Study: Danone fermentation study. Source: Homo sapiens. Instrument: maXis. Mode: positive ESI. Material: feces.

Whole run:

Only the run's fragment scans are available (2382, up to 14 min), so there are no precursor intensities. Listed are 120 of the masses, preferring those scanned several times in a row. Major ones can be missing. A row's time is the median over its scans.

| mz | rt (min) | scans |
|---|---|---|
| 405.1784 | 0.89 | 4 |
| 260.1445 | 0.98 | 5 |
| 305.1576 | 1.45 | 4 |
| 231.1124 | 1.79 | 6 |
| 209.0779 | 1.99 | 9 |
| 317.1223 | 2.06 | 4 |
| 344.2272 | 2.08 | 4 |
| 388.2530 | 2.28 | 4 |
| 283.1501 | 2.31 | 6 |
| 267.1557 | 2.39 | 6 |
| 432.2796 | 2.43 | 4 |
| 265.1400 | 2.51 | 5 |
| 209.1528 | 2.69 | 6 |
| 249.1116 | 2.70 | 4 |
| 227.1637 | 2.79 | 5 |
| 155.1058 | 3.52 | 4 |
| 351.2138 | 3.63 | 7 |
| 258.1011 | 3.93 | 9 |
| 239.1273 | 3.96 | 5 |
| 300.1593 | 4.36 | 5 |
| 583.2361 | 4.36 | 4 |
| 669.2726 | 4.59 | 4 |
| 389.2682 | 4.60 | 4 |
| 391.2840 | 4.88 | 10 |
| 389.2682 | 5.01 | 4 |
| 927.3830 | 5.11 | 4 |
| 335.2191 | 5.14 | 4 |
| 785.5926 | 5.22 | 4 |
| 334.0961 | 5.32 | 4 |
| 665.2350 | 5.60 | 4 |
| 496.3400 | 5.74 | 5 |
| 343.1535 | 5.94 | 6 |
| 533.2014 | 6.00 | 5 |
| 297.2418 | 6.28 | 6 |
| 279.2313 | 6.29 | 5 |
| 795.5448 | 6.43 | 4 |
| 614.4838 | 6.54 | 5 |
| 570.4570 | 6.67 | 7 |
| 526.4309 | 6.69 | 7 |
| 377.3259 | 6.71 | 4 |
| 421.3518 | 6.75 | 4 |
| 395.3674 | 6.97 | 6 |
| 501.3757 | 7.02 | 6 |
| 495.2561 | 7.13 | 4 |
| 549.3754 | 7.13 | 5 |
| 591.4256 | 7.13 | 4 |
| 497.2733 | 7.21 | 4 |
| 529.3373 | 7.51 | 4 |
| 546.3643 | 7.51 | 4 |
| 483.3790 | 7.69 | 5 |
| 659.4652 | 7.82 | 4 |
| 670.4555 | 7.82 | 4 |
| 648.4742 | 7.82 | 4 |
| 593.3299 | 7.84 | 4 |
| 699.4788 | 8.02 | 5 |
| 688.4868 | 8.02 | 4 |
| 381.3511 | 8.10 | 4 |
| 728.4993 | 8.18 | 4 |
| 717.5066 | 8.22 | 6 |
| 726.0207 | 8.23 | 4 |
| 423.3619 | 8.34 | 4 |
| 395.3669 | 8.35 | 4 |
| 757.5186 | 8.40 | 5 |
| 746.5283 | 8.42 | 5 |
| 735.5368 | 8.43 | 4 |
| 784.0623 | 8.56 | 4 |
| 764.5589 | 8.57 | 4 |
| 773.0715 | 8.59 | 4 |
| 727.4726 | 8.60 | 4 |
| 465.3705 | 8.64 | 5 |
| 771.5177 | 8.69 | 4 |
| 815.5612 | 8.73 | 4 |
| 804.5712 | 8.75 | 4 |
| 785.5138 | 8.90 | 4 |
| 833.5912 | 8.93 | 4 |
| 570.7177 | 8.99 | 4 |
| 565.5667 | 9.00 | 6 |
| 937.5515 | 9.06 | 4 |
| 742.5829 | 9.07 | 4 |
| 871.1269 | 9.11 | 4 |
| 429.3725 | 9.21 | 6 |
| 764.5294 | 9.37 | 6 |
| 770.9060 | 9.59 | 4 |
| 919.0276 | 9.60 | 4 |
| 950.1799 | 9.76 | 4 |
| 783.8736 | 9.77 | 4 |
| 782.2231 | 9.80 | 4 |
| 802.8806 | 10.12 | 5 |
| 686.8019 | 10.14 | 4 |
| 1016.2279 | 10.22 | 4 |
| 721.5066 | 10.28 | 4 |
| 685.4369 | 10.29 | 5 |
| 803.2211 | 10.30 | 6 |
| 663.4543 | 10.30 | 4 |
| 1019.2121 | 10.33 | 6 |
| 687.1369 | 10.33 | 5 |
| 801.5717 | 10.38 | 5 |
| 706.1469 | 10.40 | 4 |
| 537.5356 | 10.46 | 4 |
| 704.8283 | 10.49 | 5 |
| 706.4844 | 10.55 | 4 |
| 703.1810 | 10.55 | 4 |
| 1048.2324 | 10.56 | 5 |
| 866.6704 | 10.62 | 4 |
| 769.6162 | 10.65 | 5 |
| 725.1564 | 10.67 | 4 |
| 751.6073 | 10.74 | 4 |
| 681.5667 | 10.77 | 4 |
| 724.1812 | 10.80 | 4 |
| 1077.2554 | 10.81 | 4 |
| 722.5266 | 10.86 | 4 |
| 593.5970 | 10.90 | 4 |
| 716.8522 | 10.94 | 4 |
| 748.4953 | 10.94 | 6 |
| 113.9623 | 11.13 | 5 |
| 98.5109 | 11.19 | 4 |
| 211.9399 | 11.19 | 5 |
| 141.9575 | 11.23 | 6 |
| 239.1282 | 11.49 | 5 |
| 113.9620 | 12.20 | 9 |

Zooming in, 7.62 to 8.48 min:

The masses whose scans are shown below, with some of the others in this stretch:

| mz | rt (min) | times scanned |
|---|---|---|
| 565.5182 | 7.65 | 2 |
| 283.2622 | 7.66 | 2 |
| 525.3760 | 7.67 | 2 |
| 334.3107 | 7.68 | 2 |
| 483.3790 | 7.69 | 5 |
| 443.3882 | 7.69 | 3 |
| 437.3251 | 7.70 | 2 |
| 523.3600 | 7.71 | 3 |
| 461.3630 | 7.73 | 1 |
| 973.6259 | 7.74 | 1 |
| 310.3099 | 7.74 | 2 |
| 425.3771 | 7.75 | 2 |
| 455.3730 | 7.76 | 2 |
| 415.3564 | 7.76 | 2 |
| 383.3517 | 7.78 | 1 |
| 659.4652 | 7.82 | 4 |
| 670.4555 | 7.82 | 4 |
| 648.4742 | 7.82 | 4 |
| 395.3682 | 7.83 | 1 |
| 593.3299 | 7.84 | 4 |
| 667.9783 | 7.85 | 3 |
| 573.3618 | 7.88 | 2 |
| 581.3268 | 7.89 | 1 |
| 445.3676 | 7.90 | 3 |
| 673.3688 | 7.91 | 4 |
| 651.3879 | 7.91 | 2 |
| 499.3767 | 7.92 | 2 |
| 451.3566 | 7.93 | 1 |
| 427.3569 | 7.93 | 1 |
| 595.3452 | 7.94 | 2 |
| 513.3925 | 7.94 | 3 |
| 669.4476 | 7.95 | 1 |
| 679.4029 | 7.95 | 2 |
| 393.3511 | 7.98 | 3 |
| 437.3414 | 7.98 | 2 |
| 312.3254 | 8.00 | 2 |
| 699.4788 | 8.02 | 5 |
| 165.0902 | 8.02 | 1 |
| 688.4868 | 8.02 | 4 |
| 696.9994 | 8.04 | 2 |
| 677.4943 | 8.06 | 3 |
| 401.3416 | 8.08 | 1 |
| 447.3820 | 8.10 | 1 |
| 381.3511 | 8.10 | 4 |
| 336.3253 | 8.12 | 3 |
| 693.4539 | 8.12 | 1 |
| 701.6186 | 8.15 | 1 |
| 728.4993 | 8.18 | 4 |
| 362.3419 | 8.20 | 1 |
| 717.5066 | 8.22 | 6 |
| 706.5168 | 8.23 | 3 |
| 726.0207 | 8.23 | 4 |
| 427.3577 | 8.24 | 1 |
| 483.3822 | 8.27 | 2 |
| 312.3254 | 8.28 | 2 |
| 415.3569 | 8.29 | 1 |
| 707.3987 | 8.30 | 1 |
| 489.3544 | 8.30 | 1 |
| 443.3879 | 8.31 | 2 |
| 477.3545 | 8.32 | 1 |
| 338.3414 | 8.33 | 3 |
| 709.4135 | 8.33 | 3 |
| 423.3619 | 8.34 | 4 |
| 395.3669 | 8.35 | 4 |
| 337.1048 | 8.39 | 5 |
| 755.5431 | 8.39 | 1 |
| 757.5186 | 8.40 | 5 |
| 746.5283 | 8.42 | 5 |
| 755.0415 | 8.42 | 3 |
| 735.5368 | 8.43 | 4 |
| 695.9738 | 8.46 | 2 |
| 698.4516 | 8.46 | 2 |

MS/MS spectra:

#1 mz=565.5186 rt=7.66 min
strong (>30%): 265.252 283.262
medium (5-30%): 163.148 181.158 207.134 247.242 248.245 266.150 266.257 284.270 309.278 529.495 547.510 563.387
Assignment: Ion formula C36H69O4+; adduct and structure open.

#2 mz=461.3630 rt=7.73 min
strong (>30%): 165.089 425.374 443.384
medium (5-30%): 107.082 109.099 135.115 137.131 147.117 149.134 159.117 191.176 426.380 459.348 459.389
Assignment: Ion formula probably C29H49O4+. Some main peaks are unassigned, so the spectrum may be mixed.

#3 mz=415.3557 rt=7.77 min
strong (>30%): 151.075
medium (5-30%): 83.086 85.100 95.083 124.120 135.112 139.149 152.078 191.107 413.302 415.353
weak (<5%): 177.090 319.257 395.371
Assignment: Ion formula probably C28H47O2+. Likely class: Prenol lipids.
Candidates for C28H46O2 [M+H]+, with the chance of each:
- CC(=CCCC1(C)CCc2cc(O)c(C)c(C)c2O1)CCCC(C)CCCC(C)C, p=0.14
- CC(=CCCC(C)CCCC1(C)CCc2cc(O)c(C)c(C)c2O1)CCCC(C)C, p=0.12
- CC(C)=CCCC(C)CCCC(C)CCCC1(C)CCc2cc(O)c(C)c(C)c2O1, p=0.09
- CC(=CCC1=C(C)C(=O)C(C)=CC1=O)CCCC(C)CCCC(C)CCCC(C)C, p=0.07
- CC(=CCCC1(C)CCc2c(C)c(O)cc(C)c2O1)CCCC(C)CCCC(C)C, p=0.05
- not listed, p=0.53

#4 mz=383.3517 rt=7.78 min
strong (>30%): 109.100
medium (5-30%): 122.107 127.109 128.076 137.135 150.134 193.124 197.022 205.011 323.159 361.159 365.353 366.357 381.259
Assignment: Ion formula C24H47O3+; adduct and structure open. This scan alone may not settle the call. Some main peaks are unassigned, so the spectrum may be mixed.

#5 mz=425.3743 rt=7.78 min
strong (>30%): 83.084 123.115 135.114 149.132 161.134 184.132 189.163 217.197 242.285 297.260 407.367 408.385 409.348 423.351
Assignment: Fragments with one fitting formula: 149.132 C11H17+. No formula scored well. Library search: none.

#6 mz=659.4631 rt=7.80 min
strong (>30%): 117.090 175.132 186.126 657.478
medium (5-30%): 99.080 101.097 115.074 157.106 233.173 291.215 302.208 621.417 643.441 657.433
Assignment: Ion formula probably C36H65O10+. The selected precursor is its M+2 isotope peak.

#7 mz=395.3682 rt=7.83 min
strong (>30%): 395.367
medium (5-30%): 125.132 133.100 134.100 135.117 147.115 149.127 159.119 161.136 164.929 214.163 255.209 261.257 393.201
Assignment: Ion formula probably C29H47+. This scan alone may not settle the call.

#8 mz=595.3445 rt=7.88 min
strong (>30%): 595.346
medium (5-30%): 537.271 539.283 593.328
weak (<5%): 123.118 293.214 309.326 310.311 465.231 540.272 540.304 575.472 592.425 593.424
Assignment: Ion formula probably C30H52NaO10+. This ion alone may not settle the call.

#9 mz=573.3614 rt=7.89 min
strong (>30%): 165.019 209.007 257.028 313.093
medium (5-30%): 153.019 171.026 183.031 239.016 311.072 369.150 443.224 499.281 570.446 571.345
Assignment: Ion formula probably C30H53O10+. This scan alone may not settle the call.

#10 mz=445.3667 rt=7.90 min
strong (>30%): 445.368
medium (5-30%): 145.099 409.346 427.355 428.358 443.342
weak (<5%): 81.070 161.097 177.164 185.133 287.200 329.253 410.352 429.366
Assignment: Precursor loses H2O to 427.355. Ion formula C29H49O3+; adduct and structure open.

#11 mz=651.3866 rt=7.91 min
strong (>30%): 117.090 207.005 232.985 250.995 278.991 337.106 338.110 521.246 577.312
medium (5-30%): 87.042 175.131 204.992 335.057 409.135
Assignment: Ion formula probably C39H55O8+. This scan alone may not settle the call.

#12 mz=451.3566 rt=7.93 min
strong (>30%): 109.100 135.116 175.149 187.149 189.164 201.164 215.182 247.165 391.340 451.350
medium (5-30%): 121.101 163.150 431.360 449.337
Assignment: Fragments with one fitting formula: 135.116 C10H15+, 121.101 C9H13+, 109.100 C8H13+. No formula scored well. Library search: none.

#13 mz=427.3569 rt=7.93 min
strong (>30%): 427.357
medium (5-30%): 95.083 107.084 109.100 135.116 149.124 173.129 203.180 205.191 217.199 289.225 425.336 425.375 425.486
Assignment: Ion formula probably C29H47O2+.

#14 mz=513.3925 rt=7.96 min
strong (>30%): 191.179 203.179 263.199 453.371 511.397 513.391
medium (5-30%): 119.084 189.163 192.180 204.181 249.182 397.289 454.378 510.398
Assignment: Ion formula C33H53O4+; adduct and structure open. Likely class: Prenol lipids.

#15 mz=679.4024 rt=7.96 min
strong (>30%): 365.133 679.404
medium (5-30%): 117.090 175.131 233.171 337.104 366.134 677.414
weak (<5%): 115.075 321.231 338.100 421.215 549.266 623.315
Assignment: Ion formula probably C37H59O11+. This scan alone may not settle the call.

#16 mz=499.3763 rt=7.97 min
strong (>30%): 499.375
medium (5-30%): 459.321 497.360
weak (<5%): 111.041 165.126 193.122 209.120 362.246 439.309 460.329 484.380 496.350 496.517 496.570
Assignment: Ion formula probably C32H51O4+. This scan alone may not settle the call.

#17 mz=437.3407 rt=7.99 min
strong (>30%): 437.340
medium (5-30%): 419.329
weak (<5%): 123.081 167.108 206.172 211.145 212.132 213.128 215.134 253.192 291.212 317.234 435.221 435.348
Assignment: Precursor loses H2O to 419.329. Ion formula probably C30H45O2+.

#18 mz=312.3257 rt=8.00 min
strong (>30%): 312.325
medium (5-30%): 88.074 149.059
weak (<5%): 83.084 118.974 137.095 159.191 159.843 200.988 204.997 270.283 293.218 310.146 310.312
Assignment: Ion formula C20H42NO+; adduct and structure open. This scan alone may not settle the call.

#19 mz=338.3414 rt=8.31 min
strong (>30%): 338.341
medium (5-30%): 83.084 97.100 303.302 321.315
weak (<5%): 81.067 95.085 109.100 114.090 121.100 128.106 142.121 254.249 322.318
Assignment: Precursor loses NH3 to 321.315, H2O + NH3 to 303.302. Tentatively the lipid FA 22:1 amide (C22H43NO, [M+H]+).

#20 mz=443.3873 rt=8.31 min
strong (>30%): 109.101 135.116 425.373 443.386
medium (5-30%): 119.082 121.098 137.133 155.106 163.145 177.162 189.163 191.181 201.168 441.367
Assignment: Ion formula C30H51O2+; adduct and structure open.

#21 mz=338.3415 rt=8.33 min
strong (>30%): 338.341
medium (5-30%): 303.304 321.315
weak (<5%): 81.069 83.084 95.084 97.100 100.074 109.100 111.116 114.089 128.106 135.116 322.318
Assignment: Precursor loses NH3 to 321.315, H2O + NH3 to 303.304. Tentatively the lipid FA 22:1 amide (C22H43NO, [M+H]+).

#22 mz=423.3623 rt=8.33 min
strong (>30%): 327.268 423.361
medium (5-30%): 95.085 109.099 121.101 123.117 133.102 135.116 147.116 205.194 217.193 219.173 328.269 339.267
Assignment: C30H47O+; most likely C30H46O as [M+H]+. No structure assigned.

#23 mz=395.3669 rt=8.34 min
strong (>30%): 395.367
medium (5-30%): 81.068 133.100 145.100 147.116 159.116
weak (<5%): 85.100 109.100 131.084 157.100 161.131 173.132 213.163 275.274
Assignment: Ion formula probably C29H47+.
Candidates, with the chance of each:
- Ikshusterol, CCC(CCC(C)C1CCC2C3C(O)C=C4CC(O)CCC4(C)C3CCC12C)C(C)C as [M+H-2H2O]+, p=0.19
- Stigmast-4-ene-3,6-diol, CCC(CCC(C)C1CCC2C3CC(O)C4=CC(O)CCC4(C)C3CCC12C)C(C)C as [M+H-2H2O]+, p=0.04
- CCC(CCC(C)C1CCC2C3C=CC4=CC=CCC4(C)C3CCC12C)C(C)C as [M+H]+, p=0.04
- not listed, p=0.73

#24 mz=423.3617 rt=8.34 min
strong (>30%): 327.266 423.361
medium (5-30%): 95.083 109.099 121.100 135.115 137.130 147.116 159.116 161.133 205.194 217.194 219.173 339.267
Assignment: C30H47O+; most likely C30H46O as [M+H]+. No structure assigned.

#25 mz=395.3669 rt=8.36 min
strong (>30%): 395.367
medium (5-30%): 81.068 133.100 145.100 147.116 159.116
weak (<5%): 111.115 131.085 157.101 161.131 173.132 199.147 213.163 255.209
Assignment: Ion formula probably C29H47+. Likely class: Steroids and steroid derivatives.
Candidates, with the chance of each:
- Ikshusterol, CCC(CCC(C)C1CCC2C3C(O)C=C4CC(O)CCC4(C)C3CCC12C)C(C)C as [M+H-2H2O]+, p=0.19
- Stigmast-4-ene-3,6-diol, CCC(CCC(C)C1CCC2C3CC(O)C4=CC(O)CCC4(C)C3CCC12C)C(C)C as [M+H-2H2O]+, p=0.04
- CCC(CCC(C)C1CCC2C3C=CC4=CC=CCC4(C)C3CCC12C)C(C)C as [M+H]+, p=0.04
- not listed, p=0.73

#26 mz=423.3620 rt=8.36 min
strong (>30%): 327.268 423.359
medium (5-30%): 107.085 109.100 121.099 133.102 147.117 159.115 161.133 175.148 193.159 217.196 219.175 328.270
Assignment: C30H47O+; most likely C30H46O as [M+H]+. No structure assigned.

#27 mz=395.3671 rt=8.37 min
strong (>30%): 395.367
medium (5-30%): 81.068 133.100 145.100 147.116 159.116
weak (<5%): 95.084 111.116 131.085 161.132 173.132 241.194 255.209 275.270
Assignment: Ion formula probably C29H47+. Likely class: Steroids and steroid derivatives.
Candidates, with the chance of each:
- Ikshusterol, CCC(CCC(C)C1CCC2C3C(O)C=C4CC(O)CCC4(C)C3CCC12C)C(C)C as [M+H-2H2O]+, p=0.19
- Stigmast-4-ene-3,6-diol, CCC(CCC(C)C1CCC2C3CC(O)C4=CC(O)CCC4(C)C3CCC12C)C(C)C as [M+H-2H2O]+, p=0.04
- CCC(CCC(C)C1CCC2C3C=CC4=CC=CCC4(C)C3CCC12C)C(C)C as [M+H]+, p=0.04
- not listed, p=0.73

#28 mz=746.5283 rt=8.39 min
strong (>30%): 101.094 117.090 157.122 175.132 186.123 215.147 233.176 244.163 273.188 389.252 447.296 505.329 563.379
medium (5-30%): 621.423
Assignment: Fragments with one fitting formula: 157.122 C9H17O2+. No formula scored well. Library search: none.

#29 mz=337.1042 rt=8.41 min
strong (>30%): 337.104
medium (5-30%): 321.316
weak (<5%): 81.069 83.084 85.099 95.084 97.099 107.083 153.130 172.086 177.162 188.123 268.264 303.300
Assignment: Ion formula probably C18H18NaO5+.

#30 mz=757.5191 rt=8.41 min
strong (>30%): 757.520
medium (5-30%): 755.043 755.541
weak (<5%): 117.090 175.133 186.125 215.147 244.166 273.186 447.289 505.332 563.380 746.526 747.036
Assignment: Ion formula probably C41H75NO9P+. The selected precursor is its M+1 isotope peak.

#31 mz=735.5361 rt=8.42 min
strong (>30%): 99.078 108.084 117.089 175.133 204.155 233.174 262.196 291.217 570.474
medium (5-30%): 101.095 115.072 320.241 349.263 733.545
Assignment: No formula scored well. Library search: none.

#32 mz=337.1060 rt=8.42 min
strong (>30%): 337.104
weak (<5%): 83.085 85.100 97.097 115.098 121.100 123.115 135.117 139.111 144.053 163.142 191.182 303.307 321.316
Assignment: Ion formula probably C18H18NaO5+. This scan alone may not settle the call.

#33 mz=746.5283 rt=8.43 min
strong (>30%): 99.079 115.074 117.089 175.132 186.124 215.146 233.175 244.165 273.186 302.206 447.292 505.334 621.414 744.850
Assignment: No formula scored well. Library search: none.

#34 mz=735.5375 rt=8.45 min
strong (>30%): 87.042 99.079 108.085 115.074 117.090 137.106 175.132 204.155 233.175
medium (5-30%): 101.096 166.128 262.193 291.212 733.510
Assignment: Fragments with one fitting formula: 101.096 C6H13O+. No formula scored well. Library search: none.

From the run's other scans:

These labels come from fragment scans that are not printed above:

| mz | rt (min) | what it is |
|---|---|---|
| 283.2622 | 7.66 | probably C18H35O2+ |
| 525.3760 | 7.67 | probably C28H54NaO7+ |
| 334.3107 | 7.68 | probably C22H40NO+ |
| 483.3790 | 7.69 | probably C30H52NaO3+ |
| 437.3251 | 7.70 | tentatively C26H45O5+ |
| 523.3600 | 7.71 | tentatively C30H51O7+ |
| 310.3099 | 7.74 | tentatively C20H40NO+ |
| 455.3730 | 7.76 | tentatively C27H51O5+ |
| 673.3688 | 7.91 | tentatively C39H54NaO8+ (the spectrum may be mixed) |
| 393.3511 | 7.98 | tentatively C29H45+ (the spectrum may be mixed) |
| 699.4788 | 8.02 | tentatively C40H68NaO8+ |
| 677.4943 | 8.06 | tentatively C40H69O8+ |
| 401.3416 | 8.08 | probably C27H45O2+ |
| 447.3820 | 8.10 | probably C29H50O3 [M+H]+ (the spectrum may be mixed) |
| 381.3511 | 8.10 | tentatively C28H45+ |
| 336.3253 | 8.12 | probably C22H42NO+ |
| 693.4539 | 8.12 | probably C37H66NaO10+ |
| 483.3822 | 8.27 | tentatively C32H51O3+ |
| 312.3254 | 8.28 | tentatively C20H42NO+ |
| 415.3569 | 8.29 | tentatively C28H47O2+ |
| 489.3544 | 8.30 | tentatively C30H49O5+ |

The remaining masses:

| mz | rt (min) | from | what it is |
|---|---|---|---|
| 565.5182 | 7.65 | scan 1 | C36H69O4+ |
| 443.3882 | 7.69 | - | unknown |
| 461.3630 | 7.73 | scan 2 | tentatively C29H49O4+ (the spectrum may be mixed) |
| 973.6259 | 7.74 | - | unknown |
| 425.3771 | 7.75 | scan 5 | unknown |
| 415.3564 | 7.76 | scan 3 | tentatively C28H47O2+ |
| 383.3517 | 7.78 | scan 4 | probably C24H47O3+ (the spectrum may be mixed) |
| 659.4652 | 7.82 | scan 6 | perhaps an isotope peak of C36H65O10+ |
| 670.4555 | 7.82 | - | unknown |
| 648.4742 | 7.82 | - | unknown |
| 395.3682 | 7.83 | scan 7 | tentatively C29H47+ |
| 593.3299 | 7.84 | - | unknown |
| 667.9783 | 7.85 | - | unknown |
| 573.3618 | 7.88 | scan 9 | tentatively C30H53O10+ |
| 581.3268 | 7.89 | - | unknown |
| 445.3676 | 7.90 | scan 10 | probably C29H49O3+ |
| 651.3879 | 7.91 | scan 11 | tentatively C39H55O8+ |
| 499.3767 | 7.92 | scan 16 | tentatively C32H51O4+ |
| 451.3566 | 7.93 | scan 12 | unknown |
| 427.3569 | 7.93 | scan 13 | tentatively C29H47O2+ |
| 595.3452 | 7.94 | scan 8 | tentatively C30H52NaO10+ |
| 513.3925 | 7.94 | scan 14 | C33H53O4+ |
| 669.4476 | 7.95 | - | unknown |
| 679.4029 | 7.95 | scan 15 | tentatively C37H59O11+ |
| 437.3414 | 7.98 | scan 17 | tentatively C30H45O2+ |
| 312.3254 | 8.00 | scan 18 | probably C20H42NO+ |
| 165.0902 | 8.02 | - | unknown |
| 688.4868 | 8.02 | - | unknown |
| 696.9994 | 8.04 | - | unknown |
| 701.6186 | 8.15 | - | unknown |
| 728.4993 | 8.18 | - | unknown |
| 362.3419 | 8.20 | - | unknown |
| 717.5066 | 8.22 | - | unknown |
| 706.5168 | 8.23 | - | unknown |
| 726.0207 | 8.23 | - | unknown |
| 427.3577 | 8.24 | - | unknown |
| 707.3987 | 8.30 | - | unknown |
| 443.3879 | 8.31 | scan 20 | probably C30H51O2+ |
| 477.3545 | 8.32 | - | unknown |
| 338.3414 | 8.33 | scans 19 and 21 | tentatively FA 22:1 amide, C22H43NO [M+H]+, usually a lab contaminant |
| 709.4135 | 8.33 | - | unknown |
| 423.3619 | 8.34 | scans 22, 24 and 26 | probably C30H46O [M+H]+ |
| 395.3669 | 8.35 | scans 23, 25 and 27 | tentatively C29H47+ |
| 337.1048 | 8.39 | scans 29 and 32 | tentatively C18H18NaO5+ |
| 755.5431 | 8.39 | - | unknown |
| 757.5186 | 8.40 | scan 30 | perhaps an isotope peak of C41H75NO9P+ |
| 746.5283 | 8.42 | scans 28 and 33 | unknown |
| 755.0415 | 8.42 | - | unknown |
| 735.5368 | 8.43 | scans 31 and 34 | unknown |
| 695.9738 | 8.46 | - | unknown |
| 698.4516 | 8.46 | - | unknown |